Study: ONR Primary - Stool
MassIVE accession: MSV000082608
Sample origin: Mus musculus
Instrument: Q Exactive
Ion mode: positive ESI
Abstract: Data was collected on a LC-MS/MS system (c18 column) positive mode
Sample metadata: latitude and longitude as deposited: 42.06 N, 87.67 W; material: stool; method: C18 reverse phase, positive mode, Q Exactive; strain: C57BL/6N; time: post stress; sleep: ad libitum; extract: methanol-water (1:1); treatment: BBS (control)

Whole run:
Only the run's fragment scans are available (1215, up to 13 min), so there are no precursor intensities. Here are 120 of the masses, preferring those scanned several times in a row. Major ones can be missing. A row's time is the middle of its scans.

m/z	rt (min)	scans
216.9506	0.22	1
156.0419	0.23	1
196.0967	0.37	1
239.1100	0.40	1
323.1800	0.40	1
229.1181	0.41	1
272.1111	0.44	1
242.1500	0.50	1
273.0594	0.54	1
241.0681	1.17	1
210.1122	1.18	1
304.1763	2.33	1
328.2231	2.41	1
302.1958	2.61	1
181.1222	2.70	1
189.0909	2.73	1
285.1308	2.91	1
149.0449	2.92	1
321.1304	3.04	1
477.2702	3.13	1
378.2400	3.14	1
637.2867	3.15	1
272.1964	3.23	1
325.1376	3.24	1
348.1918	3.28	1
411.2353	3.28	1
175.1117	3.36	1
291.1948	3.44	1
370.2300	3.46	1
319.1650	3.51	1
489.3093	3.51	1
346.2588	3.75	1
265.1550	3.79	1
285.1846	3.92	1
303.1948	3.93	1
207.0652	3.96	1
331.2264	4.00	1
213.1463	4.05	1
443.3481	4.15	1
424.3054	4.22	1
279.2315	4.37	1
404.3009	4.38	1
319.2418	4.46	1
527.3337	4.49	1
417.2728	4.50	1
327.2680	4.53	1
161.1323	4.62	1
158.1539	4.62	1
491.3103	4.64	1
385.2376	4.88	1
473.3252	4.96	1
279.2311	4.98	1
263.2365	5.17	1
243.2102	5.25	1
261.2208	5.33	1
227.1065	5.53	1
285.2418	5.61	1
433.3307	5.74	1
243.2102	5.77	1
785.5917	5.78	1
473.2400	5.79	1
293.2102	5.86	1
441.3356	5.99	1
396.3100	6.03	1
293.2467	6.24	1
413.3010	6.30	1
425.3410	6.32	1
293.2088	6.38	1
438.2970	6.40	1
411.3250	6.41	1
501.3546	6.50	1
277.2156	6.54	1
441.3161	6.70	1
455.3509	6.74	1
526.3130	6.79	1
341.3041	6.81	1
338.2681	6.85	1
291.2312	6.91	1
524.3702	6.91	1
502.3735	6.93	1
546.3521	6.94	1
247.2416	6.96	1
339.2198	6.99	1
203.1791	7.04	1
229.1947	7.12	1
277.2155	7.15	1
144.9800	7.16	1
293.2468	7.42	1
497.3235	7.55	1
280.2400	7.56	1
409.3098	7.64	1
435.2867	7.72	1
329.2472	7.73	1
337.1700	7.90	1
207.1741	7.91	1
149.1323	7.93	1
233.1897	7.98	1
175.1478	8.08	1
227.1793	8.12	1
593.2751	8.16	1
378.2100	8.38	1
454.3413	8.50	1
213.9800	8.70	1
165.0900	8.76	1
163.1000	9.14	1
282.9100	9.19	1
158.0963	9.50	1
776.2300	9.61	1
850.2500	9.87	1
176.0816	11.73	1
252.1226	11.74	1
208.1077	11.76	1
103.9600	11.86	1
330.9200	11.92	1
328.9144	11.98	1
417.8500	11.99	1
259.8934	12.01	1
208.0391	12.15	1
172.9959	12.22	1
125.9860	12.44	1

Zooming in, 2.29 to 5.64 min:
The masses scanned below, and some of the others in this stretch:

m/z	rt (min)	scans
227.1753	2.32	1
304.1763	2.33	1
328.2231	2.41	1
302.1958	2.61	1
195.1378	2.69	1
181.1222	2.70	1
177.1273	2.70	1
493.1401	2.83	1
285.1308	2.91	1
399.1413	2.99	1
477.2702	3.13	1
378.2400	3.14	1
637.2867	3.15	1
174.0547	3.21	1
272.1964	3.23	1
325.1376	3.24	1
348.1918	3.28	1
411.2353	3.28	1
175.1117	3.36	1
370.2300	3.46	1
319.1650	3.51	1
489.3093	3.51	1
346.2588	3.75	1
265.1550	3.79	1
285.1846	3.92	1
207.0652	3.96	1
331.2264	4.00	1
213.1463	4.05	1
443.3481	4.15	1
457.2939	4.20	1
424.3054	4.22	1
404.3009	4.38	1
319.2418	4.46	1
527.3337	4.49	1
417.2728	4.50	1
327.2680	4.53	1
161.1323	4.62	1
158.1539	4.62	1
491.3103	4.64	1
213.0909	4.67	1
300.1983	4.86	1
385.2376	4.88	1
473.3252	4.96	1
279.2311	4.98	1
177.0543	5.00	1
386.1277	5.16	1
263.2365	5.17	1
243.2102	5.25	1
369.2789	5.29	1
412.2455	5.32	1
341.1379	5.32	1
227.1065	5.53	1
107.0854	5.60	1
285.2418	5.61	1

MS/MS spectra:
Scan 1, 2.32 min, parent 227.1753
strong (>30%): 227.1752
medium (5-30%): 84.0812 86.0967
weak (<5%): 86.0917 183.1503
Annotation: The ion is C12H23N2O2+. Confidence 1.00.
Peak assignments: 84.0812 C5H10N+; 86.0967 C5H12N+; 227.1752 C12H23N2O2+ (precursor)
Possible structures for C12H24N2O3 [M+H-H2O]+ (probability): Leucylleucine, CC(C)CC(N)C(=O)NC(CC(C)C)C(=O)O, p=0.28; other, p=0.72

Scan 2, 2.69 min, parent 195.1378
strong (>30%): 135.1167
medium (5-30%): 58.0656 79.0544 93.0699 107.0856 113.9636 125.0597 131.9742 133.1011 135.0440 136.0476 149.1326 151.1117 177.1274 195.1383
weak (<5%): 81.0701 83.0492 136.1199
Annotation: The ion is C12H19O2+. Confidence 1.00.
Peak assignments: 79.0544 C6H7+; 81.0701 C6H9+; 83.0492 C5H7O+; 93.0699 C7H9+; 107.0856 C8H11+ (loss of C4H8O2); 125.0597 C7H9O2+ (loss of C5H10); 133.1011 C10H13+ (loss of C2H6O2); 135.1167 C10H15+ (loss of C2H4O2); 149.1326 C11H17+ (loss of CH2O2); 151.1117 C10H15O+ (loss of C2H4O); 177.1274 C12H17O+ (loss of H2O); 195.1383 C12H19O2+ (precursor)

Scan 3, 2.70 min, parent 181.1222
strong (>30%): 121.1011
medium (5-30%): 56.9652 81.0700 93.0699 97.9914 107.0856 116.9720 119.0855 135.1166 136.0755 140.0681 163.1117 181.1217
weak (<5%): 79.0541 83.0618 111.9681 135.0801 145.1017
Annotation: The ion is C11H17O2+. Possibly formed in the source. Confidence 1.00.
Peak assignments: 79.0541 C6H7+; 81.0700 C6H9+; 93.0699 C7H9+ (loss of C4H8O2); 107.0856 C8H11+ (loss of C3H6O2); 119.0855 C9H11+ (loss of C2H6O2); 121.1011 C9H13+ (loss of C2H4O2); 135.0801 C9H11O+ (loss of C2H6O); 135.1166 C10H15+ (loss of CH2O2); 145.1017 C11H13+ (loss of 2 H2O); 163.1117 C11H15O+ (loss of H2O); 181.1217 C11H17O2+ (precursor)

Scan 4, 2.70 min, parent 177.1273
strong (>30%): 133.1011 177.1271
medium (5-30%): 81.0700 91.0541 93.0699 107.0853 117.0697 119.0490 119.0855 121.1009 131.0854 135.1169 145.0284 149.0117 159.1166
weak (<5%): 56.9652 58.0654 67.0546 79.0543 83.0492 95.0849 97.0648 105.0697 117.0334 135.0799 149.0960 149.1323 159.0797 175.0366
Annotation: The ion is C12H17O+. Confidence 1.00.
Peak assignments: 67.0546 C5H7+; 79.0543 C6H7+ (loss of C6H10O); 81.0700 C6H9+ (loss of C6H8O); 83.0492 C5H7O+ (loss of C7H10); 91.0541 C7H7+ (loss of C5H10O); 93.0699 C7H9+ (loss of C5H8O); 95.0849 C7H11+ (loss of C5H6O); 97.0648 C6H9O+ (loss of C6H8); 105.0697 C8H9+ (loss of C4H8O); 107.0853 C8H11+ (loss of C4H6O); 117.0697 C9H9+ (loss of C3H8O); 119.0490 C8H7O+ (loss of C4H10); 119.0855 C9H11+ (loss of C3H6O); 121.1009 C9H13+ (loss of C3H4O); 131.0854 C10H11+ (loss of C2H6O); 133.1011 C10H13+ (loss of C2H4O); 135.0799 C9H11O+ (loss of C3H6); 135.1169 C10H15+ (loss of C2H2O); 149.0960 C10H13O+ (loss of C2H4); 149.1323 C11H17+ (loss of CO); 159.1166 C12H15+ (loss of H2O); 177.1271 C12H17O+ (precursor)

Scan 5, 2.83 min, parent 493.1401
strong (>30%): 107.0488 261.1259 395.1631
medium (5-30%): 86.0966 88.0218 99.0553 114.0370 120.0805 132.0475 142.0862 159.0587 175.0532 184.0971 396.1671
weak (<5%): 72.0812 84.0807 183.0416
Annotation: C19H30N2O9PS+; most likely C19H29N2O9PS as [M+H]+. No structure assigned. Confidence 0.88.
Peak assignments: 72.0812 C4H10N+; 84.0807 C5H10N+; 86.0966 C5H12N+; 88.0218 C3H6NS+; 99.0553 C4H7N2O+; 107.0488 C7H7O+; 114.0370 C5H8NS+; 120.0805 C8H10N+; 132.0475 C5H10NOS+; 142.0862 C7H12NO2+; 159.0587 C6H11N2OS+; 183.0416 C5H12O5P+; 184.0971 C9H14NO3+; 395.1631 C19H27N2O5S+ (loss of H3PO4)
Possible structures for C19H29N2O9PS [M+H]+ (probability): CC(C)(COP(=O)(O)O)C(O)C(=O)NCCC(=O)NCCSC(=O)Cc1ccc(O)cc1 (in silico), p=0.19; other, p=0.81

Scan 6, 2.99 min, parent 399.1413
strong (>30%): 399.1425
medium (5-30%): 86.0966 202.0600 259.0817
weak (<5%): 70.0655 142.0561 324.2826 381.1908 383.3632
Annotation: Fragments with one fitting formula: 86.0966 C5H12N+, 70.0655 C4H8N+.

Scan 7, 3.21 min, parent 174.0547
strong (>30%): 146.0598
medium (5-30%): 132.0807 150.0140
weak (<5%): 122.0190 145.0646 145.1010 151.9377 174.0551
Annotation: Best ion formula, uncertain: C10H8NO2+. Possibly formed in the source. Confidence 0.88.
Peak assignments: 146.0598 C9H8NO+ (loss of CO); 174.0551 C10H8NO2+ (precursor)

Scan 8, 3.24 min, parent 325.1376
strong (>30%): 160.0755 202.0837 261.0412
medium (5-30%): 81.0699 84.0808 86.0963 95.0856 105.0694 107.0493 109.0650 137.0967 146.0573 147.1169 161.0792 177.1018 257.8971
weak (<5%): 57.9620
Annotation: Best ion formula, uncertain: C15H21N2O6+. The call may need more than this one scan. Confidence 0.61.
Peak assignments: 81.0699 C6H9+; 84.0808 C5H10N+; 86.0963 C5H12N+; 95.0856 C7H11+; 105.0694 C8H9+; 107.0493 C7H7O+; 109.0650 C7H9O+; 137.0967 C9H13O+; 147.1169 C11H15+; 160.0755 C10H10NO+; 177.1018 C10H13N2O+
Possible structures for C15H20N2O6 [M+H]+ (probability): Quinoxalinedione + 2Methyl +, Cc1cc2[nH]c(=O)c(=O)n(CC(O)C(O)C(O)CO)c2cc1C, p=0.41; other, p=0.59

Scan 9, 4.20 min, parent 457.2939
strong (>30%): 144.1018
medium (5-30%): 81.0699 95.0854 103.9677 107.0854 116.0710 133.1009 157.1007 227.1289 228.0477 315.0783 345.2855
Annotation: Fragments with one fitting formula: 157.1007 C12H13+, 144.1018 C7H14NO2+, 133.1009 C10H13+, 116.0710 C5H10NO2+, 107.0854 C8H11+, 95.0854 C7H11+, 81.0699 C6H9+.

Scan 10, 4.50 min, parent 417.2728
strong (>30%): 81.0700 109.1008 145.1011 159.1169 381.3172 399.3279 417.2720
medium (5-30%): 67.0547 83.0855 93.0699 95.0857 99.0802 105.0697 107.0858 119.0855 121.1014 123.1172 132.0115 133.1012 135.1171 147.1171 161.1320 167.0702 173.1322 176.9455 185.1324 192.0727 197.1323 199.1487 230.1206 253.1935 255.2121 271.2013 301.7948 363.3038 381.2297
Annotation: C22H38N2NaO4+; most likely C22H38N2O4 as [M+Na]+. No structure assigned. This ion alone may not settle the call. Confidence 0.71.
Peak assignments: 67.0547 C5H7+; 81.0700 C6H9+; 83.0855 C6H11+; 93.0699 C7H9+; 95.0857 C7H11+; 99.0802 C6H11O+; 105.0697 C8H9+; 107.0858 C8H11+; 109.1008 C8H13+; 119.0855 C9H11+; 121.1014 C9H13+; 123.1172 C9H15+; 133.1012 C10H13+; 135.1171 C10H15+; 145.1011 C11H13+; 147.1171 C11H15+; 159.1169 C12H15+; 161.1320 C12H17+; 167.0702 C9H11O3+; 173.1322 C13H17+; 185.1324 C14H17+; 197.1323 C15H17+; 199.1487 C15H19+; 271.2013 C14H27N2O3+; 417.2720 C22H38N2NaO4+ (precursor)

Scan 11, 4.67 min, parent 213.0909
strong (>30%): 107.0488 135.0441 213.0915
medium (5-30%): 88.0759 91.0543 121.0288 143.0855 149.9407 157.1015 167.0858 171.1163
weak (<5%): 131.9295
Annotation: The ion is C14H13O2+. Confidence 1.00.
Peak assignments: 91.0543 C7H7+; 107.0488 C7H7O+; 121.0288 C7H5O2+ (loss of C7H8); 135.0441 C8H7O2+ (loss of C6H6); 143.0855 C11H11+ (loss of C3H2O2); 157.1015 C12H13+ (loss of C2O2); 167.0858 C13H11+ (loss of CH2O2); 213.0915 C14H13O2+ (precursor)

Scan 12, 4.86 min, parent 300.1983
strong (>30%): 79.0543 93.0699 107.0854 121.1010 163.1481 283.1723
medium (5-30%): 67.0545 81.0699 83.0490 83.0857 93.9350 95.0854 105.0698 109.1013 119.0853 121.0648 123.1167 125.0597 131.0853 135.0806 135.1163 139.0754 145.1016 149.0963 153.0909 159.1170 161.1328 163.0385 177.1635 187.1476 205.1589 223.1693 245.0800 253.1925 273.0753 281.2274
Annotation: The ion is C16H30NO2S+. Confidence 0.93.
Peak assignments: 67.0545 C5H7+; 79.0543 C6H7+; 81.0699 C6H9+; 83.0490 C5H7O+; 83.0857 C6H11+; 93.0699 C7H9+; 95.0854 C7H11+; 105.0698 C8H9+; 107.0854 C8H11+; 109.1013 C8H13+; 119.0853 C9H11+; 121.0648 C8H9O+; 121.1010 C9H13+; 123.1167 C9H15+; 125.0597 C7H9O2+; 131.0853 C10H11+; 135.0806 C9H11O+; 135.1163 C10H15+; 139.0754 C8H11O2+; 145.1016 C11H13+; 149.0963 C10H13O+; 153.0909 C9H13O2+; 159.1170 C12H15+; 161.1328 C12H17+; 163.1481 C12H19+; 177.1635 C13H21+; 187.1476 C14H19+; 205.1589 C14H21O+; 223.1693 C14H23O2+ (loss of C2H7NS); 283.1723 C16H27O2S+ (loss of NH3)

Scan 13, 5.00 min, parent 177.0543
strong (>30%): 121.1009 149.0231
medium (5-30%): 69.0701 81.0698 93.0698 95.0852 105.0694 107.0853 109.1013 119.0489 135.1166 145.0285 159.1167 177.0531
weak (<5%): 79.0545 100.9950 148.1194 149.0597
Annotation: The ion is C10H9O3+. Confidence 0.96.
Peak assignments: 79.0545 C6H7+ (loss of C4H2O3); 93.0698 C7H9+ (loss of C3O3); 105.0694 C8H9+ (loss of C2O3); 119.0489 C8H7O+ (loss of C2H2O2); 145.0285 C9H5O2+ (loss of CH4O); 149.0231 C8H5O3+ (loss of C2H4); 149.0597 C9H9O2+ (loss of CO); 177.0531 C10H9O3+ (precursor)
Possible structures for C10H10O4 [M+H-H2O]+ (probability): Monoethyl phthalate, CCOC(=O)c1ccccc1C(=O)O, p=0.19; other, p=0.81

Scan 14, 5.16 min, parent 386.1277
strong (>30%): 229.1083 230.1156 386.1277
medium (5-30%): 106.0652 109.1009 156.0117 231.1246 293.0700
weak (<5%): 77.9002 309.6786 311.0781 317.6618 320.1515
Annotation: C18H20N5O3S+; most likely C18H19N5O3S as [M+H]+. No structure assigned. Confidence 0.98.
Peak assignments: 106.0652 C7H8N+; 109.1009 C8H13+; 156.0117 C6H6NO2S+; 229.1083 C12H13N4O+; 230.1156 C12H14N4O+•; 231.1246 C12H15N4O+; 293.0700 C12H13N4O3S+ (loss of C6H7N); 320.1515 C18H18N5O+ (loss of H2O2S); 386.1277 C18H20N5O3S+ (precursor)
Possible structures for C18H19N5O3S [M+H]+ (probability): Nc1ccc(S(=O)(=O)Nc2nc3ccccc3nc2N2CCOCC2)cc1, p=0.11; other, p=0.89

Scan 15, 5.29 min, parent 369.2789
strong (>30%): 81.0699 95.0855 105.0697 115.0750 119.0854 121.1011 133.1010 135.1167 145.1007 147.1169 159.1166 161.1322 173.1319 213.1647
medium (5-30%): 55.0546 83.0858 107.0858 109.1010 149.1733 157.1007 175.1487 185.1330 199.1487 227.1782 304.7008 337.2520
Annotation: C25H37O2+; most likely C25H40O4 as [M+H-2H2O]+. No structure assigned. Confidence 0.85.
Peak assignments: 55.0546 C4H7+; 81.0699 C6H9+; 83.0858 C6H11+; 95.0855 C7H11+; 105.0697 C8H9+; 107.0858 C8H11+; 109.1010 C8H13+; 115.0750 C6H11O2+; 119.0854 C9H11+; 121.1011 C9H13+; 133.1010 C10H13+; 135.1167 C10H15+; 145.1007 C11H13+; 147.1169 C11H15+; 157.1007 C12H13+; 159.1166 C12H15+; 161.1322 C12H17+; 173.1319 C13H17+; 175.1487 C13H19+; 185.1330 C14H17+; 199.1487 C15H19+; 213.1647 C16H21+; 227.1782 C17H23+; 337.2520 C24H33O+ (loss of CH4O)

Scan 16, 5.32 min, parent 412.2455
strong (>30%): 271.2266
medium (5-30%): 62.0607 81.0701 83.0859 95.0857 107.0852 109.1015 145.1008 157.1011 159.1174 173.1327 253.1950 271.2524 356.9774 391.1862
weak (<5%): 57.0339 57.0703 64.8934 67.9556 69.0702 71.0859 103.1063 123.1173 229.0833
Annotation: lysophosphatidylethanolamine; LPE 13:0; C18H38NO7P; [M+H]+.
Peak assignments: 57.0339 C3H5O+; 57.0703 C4H9+; 62.0607 C2H8NO+; 69.0702 C5H9+; 71.0859 C5H11+; 81.0701 C6H9+; 83.0859 C6H11+; 95.0857 C7H11+; 107.0852 C8H11+; 109.1015 C8H13+; 123.1173 C9H15+; 145.1008 C11H13+; 157.1011 C12H13+; 159.1174 C12H15+; 173.1327 C13H17+; 229.0833 C7H18O6P+; 271.2266 C16H31O3+

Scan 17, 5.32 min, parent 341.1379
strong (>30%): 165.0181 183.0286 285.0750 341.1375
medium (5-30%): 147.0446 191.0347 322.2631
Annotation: Formula C20H20O5, ion [M+H]+. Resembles 8-Prenylnaringenin (C(Cc1c(O)cc(O)c2c1OC(c1ccc(O)cc1)CC2=O)=C(C)C) but not peak for peak; possibly an isomer.
Peak assignments: 147.0446 C9H7O2+; 165.0181 C8H5O4+; 183.0286 C8H7O5+; 191.0347 C10H7O4+; 285.0750 C16H13O5+ (loss of C4H8); 341.1375 C20H21O5+ (precursor)

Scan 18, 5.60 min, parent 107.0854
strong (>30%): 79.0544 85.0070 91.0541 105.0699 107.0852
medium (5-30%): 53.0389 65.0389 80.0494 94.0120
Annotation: The ion is C8H11+. Possibly formed in the source. Confidence 1.00.
Peak assignments: 53.0389 C4H5+ (loss of C4H6); 65.0389 C5H5+ (loss of C3H6); 79.0544 C6H7+ (loss of C2H4); 91.0541 C7H7+ (loss of CH4); 107.0852 C8H11+ (precursor)

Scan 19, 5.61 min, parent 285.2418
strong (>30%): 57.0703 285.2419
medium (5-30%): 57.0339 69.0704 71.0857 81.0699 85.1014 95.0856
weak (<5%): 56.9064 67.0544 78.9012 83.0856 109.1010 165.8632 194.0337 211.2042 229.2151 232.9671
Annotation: The ion is C17H33O3+. Confidence 1.00. Class: Glycerolipids.
Peak assignments: 57.0339 C3H5O+; 57.0703 C4H9+; 67.0544 C5H7+; 69.0704 C5H9+; 71.0857 C5H11+; 81.0699 C6H9+; 83.0856 C6H11+; 85.1014 C6H13+; 95.0856 C7H11+; 109.1010 C8H13+; 229.2151 C14H29O2+ (loss of C3H4O); 285.2419 C17H33O3+ (precursor)

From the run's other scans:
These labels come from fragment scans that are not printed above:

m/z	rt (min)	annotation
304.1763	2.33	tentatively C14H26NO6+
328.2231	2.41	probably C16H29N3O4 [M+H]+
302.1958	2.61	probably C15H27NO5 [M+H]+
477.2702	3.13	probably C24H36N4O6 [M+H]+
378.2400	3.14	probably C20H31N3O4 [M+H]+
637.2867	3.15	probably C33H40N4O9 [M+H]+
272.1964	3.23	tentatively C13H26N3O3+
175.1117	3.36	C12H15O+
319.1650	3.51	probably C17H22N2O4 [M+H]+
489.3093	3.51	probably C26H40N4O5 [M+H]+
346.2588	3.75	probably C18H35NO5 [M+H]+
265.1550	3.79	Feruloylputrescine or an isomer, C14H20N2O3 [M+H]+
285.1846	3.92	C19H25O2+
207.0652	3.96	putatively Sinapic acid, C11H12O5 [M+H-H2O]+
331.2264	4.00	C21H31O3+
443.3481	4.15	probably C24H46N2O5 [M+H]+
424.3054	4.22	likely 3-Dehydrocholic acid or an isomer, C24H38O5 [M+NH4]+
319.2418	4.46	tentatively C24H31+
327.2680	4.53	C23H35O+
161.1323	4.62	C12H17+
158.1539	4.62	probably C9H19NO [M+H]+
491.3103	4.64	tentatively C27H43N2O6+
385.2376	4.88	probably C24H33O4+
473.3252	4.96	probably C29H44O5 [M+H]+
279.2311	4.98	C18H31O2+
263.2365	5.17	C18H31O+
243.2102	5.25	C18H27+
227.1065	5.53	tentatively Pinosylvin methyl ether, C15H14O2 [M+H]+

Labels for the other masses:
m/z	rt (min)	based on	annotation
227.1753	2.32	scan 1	C12H23N2O2+
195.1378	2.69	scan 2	C12H19O2+
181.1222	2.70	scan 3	C11H17O2+
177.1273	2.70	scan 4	C12H17O+
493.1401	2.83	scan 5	probably C19H29N2O9PS [M+H]+
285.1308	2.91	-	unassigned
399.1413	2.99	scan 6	unassigned
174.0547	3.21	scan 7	tentatively C10H8NO2+
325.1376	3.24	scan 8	tentatively C15H21N2O6+
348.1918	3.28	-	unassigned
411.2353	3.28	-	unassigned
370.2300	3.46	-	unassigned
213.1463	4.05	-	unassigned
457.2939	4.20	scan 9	unassigned
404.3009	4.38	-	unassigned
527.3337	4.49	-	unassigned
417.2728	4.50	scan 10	probably C22H38N2O4 [M+Na]+
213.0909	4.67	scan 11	C14H13O2+
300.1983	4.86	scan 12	C16H30NO2S+
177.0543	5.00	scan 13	C10H9O3+
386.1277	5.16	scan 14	probably C18H19N5O3S [M+H]+
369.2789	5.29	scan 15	probably C25H40O4 [M+H-2H2O]+
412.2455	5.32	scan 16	LPE 13:0, C18H38NO7P [M+H]+
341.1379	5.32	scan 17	tentatively 8-Prenylnaringenin or an isomer, C20H20O5 [M+H]+
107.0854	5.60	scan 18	C8H11+
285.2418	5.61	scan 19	C17H33O3+